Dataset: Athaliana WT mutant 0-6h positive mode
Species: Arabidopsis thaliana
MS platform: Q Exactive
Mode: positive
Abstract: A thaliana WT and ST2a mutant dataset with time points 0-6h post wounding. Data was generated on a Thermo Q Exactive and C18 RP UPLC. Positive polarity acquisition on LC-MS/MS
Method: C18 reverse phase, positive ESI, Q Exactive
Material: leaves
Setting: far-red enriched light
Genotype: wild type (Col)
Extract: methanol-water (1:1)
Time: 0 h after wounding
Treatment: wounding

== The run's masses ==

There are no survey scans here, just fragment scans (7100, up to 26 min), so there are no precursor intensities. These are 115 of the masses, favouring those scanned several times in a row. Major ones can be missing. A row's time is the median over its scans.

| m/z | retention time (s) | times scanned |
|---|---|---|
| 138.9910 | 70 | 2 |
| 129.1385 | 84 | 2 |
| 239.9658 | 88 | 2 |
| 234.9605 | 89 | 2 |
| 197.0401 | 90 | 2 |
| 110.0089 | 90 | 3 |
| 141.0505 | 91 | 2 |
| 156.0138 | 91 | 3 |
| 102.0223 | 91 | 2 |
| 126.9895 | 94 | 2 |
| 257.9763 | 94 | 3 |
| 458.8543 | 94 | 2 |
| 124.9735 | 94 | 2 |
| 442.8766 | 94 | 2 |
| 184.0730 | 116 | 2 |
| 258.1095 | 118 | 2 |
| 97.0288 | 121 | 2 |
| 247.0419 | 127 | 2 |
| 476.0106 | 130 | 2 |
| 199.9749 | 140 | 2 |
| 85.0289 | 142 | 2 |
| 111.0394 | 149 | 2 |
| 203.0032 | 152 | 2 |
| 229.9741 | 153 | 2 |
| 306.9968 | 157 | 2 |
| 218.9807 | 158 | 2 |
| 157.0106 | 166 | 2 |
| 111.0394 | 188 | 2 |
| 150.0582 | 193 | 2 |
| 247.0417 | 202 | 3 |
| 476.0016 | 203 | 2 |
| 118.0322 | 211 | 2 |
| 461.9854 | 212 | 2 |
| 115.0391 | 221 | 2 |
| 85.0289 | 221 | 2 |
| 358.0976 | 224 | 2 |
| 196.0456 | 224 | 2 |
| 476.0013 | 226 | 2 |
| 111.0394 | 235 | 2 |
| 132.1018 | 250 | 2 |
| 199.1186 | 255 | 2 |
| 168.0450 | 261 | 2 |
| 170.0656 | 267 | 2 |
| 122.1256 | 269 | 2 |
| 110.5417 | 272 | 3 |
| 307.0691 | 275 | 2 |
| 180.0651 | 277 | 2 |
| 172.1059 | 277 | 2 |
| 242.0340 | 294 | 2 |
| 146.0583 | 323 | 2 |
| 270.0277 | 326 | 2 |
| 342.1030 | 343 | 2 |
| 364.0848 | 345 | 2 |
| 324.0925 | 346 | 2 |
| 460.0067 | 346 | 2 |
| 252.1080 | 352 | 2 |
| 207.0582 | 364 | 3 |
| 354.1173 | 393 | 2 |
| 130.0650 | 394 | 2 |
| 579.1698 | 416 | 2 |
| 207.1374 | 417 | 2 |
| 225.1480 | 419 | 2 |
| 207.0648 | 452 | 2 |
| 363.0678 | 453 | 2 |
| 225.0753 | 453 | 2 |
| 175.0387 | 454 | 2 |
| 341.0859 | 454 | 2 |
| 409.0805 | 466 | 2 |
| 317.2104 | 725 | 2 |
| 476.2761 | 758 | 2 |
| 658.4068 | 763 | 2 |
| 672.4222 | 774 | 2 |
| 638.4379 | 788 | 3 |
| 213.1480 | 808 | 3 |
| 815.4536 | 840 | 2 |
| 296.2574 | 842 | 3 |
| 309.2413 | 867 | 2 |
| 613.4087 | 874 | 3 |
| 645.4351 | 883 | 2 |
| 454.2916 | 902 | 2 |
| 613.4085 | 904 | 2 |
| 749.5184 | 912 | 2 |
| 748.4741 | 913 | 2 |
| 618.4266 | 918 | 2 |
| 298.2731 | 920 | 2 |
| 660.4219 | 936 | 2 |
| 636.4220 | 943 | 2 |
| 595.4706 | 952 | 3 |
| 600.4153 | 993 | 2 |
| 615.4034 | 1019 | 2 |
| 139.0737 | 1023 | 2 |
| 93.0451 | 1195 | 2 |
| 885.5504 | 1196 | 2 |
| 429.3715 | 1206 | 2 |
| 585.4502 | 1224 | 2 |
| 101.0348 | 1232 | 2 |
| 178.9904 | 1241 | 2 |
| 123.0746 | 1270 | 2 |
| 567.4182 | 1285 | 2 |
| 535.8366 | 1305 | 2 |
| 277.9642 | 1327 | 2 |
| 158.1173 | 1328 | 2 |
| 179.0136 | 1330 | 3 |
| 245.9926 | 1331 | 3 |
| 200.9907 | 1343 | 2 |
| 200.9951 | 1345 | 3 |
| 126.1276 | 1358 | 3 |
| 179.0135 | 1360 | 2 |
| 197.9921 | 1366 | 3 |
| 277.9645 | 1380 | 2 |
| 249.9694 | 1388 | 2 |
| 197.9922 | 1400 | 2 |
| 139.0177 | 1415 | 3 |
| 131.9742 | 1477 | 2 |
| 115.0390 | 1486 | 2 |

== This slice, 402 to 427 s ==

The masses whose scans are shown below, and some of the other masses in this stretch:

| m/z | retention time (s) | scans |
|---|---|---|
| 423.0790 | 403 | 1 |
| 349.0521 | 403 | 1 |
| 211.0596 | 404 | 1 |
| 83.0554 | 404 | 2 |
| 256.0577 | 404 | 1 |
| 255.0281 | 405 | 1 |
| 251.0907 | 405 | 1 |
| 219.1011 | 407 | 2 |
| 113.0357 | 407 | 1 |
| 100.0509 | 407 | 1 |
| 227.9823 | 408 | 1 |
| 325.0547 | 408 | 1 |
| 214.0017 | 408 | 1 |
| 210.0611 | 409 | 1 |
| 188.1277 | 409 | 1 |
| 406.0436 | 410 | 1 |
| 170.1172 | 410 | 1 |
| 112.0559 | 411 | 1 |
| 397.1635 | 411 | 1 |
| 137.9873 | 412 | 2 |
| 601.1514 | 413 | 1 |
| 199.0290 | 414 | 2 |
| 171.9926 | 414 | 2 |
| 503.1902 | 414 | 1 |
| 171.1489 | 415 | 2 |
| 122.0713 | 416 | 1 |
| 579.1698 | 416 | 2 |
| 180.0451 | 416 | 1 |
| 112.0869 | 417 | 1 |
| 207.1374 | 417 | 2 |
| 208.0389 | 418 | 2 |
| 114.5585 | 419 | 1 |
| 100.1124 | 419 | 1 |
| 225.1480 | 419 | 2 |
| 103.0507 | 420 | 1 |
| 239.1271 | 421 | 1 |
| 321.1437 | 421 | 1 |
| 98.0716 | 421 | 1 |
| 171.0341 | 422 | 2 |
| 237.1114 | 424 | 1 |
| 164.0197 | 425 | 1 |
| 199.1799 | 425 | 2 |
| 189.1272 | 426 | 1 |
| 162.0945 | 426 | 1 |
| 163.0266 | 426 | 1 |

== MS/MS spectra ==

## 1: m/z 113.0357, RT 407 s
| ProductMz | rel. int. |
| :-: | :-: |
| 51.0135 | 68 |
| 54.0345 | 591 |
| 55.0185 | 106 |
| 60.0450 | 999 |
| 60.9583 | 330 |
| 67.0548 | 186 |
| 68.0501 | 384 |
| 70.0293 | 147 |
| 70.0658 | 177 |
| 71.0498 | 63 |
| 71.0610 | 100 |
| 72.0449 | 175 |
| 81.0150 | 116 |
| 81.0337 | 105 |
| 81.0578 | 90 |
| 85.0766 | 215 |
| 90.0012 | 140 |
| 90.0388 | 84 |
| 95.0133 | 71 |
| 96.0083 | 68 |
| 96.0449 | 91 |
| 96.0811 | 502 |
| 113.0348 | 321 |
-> Ion C4H5N2O2+, likely [M+H]+ of C4H4N2O2; structure open.

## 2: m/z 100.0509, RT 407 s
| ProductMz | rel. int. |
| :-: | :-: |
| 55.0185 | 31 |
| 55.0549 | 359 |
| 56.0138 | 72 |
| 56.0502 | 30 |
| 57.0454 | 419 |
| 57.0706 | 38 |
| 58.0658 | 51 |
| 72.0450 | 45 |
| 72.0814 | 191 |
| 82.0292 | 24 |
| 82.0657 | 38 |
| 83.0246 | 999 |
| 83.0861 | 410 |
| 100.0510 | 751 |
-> Ion formula probably C3H6N3O+. (p = 0.80).
Fragment ions: m/z 100.0510 precursor; m/z 83.0246 C3H3N2O+ (NH3 lost); m/z 57.0454 C2H5N2+ (HNCO lost); m/z 56.0138 C2H2NO+ (CH4N2 lost)

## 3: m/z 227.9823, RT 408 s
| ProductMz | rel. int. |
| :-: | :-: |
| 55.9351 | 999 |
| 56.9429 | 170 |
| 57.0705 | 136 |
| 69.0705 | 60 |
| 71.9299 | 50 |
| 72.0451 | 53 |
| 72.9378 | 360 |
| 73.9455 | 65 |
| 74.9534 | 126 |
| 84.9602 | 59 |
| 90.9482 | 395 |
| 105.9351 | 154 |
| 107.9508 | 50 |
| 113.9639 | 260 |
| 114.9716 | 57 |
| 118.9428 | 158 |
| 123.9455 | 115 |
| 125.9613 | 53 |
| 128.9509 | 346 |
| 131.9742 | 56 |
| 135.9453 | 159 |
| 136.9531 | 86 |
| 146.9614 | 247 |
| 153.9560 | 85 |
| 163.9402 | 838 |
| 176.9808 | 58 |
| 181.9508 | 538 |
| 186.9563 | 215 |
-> Reads as inorganic or metal-containing ion. (p = 0.80)

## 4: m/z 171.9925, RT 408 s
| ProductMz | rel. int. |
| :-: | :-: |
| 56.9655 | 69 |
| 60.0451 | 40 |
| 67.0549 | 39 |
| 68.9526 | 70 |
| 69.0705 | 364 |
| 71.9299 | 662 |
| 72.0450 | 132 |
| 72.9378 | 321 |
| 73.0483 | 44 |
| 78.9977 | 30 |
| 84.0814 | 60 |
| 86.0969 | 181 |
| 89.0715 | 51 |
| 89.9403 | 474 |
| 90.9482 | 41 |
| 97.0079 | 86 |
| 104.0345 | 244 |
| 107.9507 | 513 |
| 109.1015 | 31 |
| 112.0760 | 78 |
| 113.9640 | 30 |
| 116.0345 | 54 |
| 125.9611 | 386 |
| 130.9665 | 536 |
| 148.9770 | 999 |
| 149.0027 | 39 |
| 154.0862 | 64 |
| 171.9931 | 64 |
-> Reads as inorganic or metal-containing ion. (p = 0.80)

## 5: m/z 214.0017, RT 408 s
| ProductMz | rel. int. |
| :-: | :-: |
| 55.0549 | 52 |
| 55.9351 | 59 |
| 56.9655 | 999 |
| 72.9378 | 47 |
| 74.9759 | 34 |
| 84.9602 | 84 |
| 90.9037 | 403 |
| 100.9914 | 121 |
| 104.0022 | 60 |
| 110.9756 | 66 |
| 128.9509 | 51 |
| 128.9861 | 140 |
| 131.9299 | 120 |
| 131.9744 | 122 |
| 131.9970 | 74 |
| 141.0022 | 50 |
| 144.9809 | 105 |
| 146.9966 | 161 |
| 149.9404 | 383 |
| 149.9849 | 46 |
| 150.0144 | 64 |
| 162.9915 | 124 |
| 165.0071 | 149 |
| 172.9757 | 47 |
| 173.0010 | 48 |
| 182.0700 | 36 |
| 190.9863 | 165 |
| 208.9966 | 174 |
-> Reads as inorganic or metal-containing ion. (p = 0.80)

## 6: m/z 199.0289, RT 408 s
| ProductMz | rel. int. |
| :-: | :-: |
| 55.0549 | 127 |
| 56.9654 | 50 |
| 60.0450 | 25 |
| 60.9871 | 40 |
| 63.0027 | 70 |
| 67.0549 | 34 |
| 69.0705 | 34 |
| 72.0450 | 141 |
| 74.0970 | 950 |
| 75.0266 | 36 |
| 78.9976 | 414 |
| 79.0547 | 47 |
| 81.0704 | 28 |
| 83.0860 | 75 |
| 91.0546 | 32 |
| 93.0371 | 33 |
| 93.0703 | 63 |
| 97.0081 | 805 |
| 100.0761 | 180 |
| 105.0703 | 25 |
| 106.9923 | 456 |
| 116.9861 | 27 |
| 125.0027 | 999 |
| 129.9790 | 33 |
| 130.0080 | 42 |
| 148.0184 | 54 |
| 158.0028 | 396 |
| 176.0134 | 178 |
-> Fragments with one fitting formula: 72.0450 C3H6NO+, 55.0549 C4H7+. No confident formula. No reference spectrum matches.

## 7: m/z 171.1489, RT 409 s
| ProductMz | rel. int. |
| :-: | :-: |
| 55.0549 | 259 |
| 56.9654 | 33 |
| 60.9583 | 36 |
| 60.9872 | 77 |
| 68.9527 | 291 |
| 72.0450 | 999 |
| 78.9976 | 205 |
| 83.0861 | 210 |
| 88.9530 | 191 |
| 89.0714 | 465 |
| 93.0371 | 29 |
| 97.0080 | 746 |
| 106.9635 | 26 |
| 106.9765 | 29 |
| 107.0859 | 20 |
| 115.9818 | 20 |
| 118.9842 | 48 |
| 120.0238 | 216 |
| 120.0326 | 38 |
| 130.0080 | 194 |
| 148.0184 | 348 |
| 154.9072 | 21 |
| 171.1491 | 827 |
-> Tentatively 3-Cyclohexyl-1,1-dimethylurea, CN(C)C(=O)NC1CCCCC1 (C9H18N2O, [M+H]+).

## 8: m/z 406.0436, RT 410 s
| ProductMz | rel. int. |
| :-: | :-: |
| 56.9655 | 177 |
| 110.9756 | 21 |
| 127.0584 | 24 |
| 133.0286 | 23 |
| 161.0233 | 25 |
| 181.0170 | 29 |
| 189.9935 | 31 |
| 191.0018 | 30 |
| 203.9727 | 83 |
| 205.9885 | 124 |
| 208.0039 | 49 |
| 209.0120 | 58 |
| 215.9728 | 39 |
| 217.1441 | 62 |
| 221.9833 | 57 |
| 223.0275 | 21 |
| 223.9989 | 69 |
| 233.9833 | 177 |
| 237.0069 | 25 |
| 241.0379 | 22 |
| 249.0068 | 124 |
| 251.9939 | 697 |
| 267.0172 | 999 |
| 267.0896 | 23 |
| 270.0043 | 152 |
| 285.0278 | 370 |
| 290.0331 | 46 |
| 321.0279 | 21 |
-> Reads as metal adduct ion. (p = 0.78)

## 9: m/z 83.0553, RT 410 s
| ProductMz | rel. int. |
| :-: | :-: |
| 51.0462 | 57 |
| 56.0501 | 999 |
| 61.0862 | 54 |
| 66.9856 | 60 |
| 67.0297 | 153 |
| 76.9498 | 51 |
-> No confident formula. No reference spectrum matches.

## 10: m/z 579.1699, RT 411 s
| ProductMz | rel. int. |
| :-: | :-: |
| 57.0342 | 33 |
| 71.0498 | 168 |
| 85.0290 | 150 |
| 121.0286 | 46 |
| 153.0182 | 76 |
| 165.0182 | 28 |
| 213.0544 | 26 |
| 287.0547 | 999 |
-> [M+H]+, C27H30O14, CC1OC(Oc2cc(O)c3c(=O)c(OC4OC(C)C(O)C(O)C4O)c(-c4ccc(O)cc4)oc3c2)C(O)C(O)C1O, Kaempferitrin [level 2] A positional isomer or stereoisomer could give the same spectrum. Belongs to Phenylpropanoids and polyketides > Flavonoids.
Fragment ions: m/z 165.0182 C8H5O4+; m/z 153.0182 C7H5O4+; m/z 121.0286 C7H5O2+; m/z 85.0290 C4H5O2+; m/z 71.0498 C4H7O+; m/z 57.0342 C3H5O+

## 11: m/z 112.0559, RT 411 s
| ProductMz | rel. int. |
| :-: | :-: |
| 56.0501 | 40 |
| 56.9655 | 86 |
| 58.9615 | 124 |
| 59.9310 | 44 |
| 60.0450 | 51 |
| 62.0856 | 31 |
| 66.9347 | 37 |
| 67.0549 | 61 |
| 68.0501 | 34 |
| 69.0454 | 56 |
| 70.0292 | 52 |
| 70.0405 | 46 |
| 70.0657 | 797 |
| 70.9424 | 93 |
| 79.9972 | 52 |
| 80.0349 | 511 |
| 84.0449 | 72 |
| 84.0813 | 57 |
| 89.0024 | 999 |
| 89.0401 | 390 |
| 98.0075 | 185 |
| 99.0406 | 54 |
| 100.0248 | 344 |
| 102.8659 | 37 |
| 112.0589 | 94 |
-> No confident formula. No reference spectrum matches.

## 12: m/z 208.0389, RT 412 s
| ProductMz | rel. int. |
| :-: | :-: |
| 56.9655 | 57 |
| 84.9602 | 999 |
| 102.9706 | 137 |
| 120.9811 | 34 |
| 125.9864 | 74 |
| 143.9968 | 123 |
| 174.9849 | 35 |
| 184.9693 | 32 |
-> Reads as inorganic or metal-containing ion. (p = 0.80)

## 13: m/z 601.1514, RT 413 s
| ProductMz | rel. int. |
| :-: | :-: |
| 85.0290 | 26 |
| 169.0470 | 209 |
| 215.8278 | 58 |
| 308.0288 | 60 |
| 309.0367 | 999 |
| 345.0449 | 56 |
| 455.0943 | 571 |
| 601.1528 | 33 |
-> Elutes with scan 10, and the two masses fit one molecule, C27H30O14, as [M+H]+ there and [M+Na]+ here. That would make the ion C27H30NaO14+.

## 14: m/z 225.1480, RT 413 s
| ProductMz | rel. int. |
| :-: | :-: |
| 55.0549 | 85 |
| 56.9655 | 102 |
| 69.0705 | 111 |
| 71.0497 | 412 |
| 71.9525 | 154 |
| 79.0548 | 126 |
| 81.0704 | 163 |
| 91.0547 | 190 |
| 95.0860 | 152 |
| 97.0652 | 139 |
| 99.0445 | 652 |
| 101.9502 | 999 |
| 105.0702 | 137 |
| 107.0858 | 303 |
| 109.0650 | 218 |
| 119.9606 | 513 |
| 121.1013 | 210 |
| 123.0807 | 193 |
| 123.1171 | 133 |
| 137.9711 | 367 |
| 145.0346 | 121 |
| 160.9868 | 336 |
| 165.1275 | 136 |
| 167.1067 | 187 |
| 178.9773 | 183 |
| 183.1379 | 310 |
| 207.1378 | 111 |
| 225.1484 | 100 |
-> Ion formula probably C13H21O3+. (p = 0.68).
Fragment ions: m/z 225.1484 precursor; m/z 207.1378 C13H19O2+ (H2O lost); m/z 183.1379 C11H19O2+ (C2H2O lost); m/z 167.1067 C10H15O2+ (C3H6O lost); m/z 165.1275 C11H17O+ (C2H4O2 lost); m/z 123.1171 C9H15+; m/z 123.0807 C8H11O+; m/z 121.1013 C9H13+; m/z 109.0650 C7H9O+; m/z 107.0858 C8H11+; m/z 105.0702 C8H9+; m/z 99.0445 C5H7O2+; m/z 97.0652 C6H9O+; m/z 95.0860 C7H11+; m/z 91.0547 C7H7+; m/z 81.0704 C6H9+; m/z 79.0548 C6H7+; m/z 71.0497 C4H7O+; m/z 69.0705 C5H9+; m/z 55.0549 C4H7+

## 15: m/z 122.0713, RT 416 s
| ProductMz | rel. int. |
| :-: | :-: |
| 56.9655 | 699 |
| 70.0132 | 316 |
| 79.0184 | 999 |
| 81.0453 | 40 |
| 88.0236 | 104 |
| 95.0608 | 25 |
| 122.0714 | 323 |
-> Ion formula probably C6H8N3+. The call may need more than this one scan. Much of the strong signal is not assigned to this ion.

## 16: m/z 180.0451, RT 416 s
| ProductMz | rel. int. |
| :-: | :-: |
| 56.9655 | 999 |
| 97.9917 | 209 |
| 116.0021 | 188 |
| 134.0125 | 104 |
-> Likely calcium adduct ion: CaC6H10N3O+. (p = 0.90)

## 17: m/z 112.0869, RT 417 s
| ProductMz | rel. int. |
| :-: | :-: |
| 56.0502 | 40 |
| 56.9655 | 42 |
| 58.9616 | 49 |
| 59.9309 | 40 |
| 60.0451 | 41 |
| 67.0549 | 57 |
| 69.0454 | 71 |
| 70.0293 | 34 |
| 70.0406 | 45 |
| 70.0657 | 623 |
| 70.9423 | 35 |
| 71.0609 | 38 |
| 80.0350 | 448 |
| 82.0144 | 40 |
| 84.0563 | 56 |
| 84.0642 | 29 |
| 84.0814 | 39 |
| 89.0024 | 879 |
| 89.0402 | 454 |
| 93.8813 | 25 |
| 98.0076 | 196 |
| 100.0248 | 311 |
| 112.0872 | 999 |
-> Ion formula probably C5H10N3+. The call may need more than this one scan. Much of the strong signal is not assigned to this ion.

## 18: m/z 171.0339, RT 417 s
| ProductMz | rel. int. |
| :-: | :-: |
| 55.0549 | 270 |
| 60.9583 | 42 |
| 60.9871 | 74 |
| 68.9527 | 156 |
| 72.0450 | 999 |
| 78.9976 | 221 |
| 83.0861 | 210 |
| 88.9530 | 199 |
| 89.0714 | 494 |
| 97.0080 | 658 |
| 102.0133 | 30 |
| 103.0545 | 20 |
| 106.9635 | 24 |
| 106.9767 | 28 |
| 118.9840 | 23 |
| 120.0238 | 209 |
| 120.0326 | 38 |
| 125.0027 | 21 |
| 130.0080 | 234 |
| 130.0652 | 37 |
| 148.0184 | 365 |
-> Fragments with one fitting formula: 55.0549 C4H7+. No confident formula. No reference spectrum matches.

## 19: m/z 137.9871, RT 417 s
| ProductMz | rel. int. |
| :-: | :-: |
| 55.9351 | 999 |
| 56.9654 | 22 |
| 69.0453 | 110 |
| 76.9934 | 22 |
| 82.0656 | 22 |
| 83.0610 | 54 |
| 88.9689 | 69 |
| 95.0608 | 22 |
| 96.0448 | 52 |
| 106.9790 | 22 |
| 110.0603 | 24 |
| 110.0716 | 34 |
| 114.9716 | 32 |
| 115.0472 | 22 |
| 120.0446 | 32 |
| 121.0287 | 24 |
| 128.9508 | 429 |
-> Reads as inorganic or metal-containing ion. (p = 0.80)

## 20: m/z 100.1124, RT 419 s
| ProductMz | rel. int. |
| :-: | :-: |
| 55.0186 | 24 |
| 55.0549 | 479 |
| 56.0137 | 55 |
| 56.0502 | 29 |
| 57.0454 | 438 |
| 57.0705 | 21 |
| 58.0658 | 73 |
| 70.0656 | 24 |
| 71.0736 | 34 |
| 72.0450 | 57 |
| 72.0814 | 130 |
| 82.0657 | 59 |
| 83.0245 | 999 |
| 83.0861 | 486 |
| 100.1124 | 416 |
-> Ion C6H14N+, likely [M+H]+ of C6H13N; structure open.

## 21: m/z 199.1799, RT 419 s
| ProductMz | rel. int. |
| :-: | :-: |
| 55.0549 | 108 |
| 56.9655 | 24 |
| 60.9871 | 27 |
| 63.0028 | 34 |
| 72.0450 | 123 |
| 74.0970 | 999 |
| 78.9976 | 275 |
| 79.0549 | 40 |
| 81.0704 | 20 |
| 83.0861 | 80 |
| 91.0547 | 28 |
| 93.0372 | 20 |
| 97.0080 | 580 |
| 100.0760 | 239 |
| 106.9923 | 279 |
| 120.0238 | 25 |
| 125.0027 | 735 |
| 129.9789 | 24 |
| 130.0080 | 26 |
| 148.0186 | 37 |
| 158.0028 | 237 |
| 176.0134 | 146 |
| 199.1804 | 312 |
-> Ion C11H23N2O+, likely [M+H]+ of C11H22N2O; structure open. Much of the strong signal is not assigned to this ion.

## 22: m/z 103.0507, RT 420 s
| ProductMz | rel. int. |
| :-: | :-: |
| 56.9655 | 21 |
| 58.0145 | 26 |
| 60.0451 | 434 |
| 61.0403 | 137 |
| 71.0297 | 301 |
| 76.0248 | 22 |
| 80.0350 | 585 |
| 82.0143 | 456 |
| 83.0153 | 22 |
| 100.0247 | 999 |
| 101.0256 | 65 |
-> Precursor loses C2H2O to 61.0403, HNCO to 60.0451. Fragments with one fitting formula: 60.0451 C2H6NO+. No confident formula. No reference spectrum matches.

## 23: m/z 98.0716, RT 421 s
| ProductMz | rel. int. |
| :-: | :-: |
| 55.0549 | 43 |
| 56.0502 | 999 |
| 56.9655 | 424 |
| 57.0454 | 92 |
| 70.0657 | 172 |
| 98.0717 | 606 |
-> Ion C4H8N3+, likely [M+H]+ of C4H7N3; structure open. (p = 0.90).
Fragment ions: m/z 98.0717 precursor; m/z 57.0454 C2H5N2+ (C2H3N lost); m/z 56.0502 C3H6N+ (CH2N2 lost)

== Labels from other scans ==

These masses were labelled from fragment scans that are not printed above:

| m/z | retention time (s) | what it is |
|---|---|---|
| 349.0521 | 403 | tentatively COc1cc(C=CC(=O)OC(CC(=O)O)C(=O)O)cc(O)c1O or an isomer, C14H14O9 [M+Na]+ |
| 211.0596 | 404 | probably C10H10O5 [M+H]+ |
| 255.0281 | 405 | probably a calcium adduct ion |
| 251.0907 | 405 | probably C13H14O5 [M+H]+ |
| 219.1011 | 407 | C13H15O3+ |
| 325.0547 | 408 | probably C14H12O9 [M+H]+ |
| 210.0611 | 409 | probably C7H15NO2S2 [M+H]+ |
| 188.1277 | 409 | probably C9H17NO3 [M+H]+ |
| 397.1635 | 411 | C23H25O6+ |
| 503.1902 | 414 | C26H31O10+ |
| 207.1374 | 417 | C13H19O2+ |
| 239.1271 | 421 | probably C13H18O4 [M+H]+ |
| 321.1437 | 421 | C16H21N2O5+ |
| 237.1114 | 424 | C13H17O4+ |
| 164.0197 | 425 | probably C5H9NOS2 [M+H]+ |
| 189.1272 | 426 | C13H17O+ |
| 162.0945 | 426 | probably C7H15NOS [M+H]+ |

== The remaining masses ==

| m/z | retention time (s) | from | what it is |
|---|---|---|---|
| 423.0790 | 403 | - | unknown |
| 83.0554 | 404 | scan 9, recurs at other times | unknown (perhaps background, or a peak's tail) |
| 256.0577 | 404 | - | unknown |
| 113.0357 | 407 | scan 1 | probably C4H4N2O2 [M+H]+ |
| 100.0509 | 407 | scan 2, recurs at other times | tentatively C3H6N3O+ (perhaps background, or a peak's tail) |
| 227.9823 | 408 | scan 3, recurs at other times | probably an inorganic or metal-containing ion (perhaps background, or a peak's tail) |
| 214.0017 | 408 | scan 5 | probably an inorganic or metal-containing ion |
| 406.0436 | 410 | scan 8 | probably a metal adduct ion |
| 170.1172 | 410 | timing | probably [M+H-H2O]+ of the molecule that gives 188.1277 (C9H17NO3) |
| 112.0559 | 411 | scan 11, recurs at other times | unknown (perhaps background, or a peak's tail) |
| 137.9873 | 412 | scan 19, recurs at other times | probably an inorganic or metal-containing ion (perhaps background, or a peak's tail) |
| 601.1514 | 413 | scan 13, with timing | probably [M+Na]+ of the molecule that gives 579.1698 (putatively Kaempferitrin or an isomer) |
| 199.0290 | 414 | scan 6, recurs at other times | unknown (perhaps background, or a peak's tail) |
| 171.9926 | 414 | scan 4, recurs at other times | probably an inorganic or metal-containing ion (perhaps background, or a peak's tail) |
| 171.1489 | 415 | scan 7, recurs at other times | tentatively 3-Cyclohexyl-1,1-dimethylurea, C9H18N2O [M+H]+ (perhaps background, or a peak's tail) |
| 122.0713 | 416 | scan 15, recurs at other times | tentatively C6H8N3+ (the spectrum may be mixed) (perhaps background, or a peak's tail) |
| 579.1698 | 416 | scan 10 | putatively Kaempferitrin or an isomer, C27H30O14 [M+H]+ |
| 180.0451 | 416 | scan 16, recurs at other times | probably a calcium adduct ion (perhaps background, or a peak's tail) |
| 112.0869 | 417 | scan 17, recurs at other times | tentatively C5H10N3+ (the spectrum may be mixed) (perhaps background, or a peak's tail) |
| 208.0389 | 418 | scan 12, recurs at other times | probably an inorganic or metal-containing ion (perhaps background, or a peak's tail) |
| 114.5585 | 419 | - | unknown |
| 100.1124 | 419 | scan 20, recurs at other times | probably C6H13N [M+H]+ (perhaps background, or a peak's tail) |
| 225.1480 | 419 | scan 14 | tentatively C13H21O3+ |
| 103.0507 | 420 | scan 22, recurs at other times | unknown (perhaps background, or a peak's tail) |
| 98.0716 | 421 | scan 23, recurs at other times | probably C4H7N3 [M+H]+ (perhaps background, or a peak's tail) |
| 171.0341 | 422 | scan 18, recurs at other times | unknown (perhaps background, or a peak's tail) |
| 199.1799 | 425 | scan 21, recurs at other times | probably C11H22N2O [M+H]+ (the spectrum may be mixed) (perhaps background, or a peak's tail) |
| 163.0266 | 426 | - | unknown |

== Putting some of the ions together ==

- At 409 s, 2 masses probably come from one molecule, C9H17NO3: 188.1277 [M+H]+ and 170.1172 [M+H-H2O]+.
- At 416 s, 2 masses probably come from one molecule, putatively Kaempferitrin or an isomer (C27H30O14): 579.1698 [M+H]+ and 601.1514 [M+Na]+.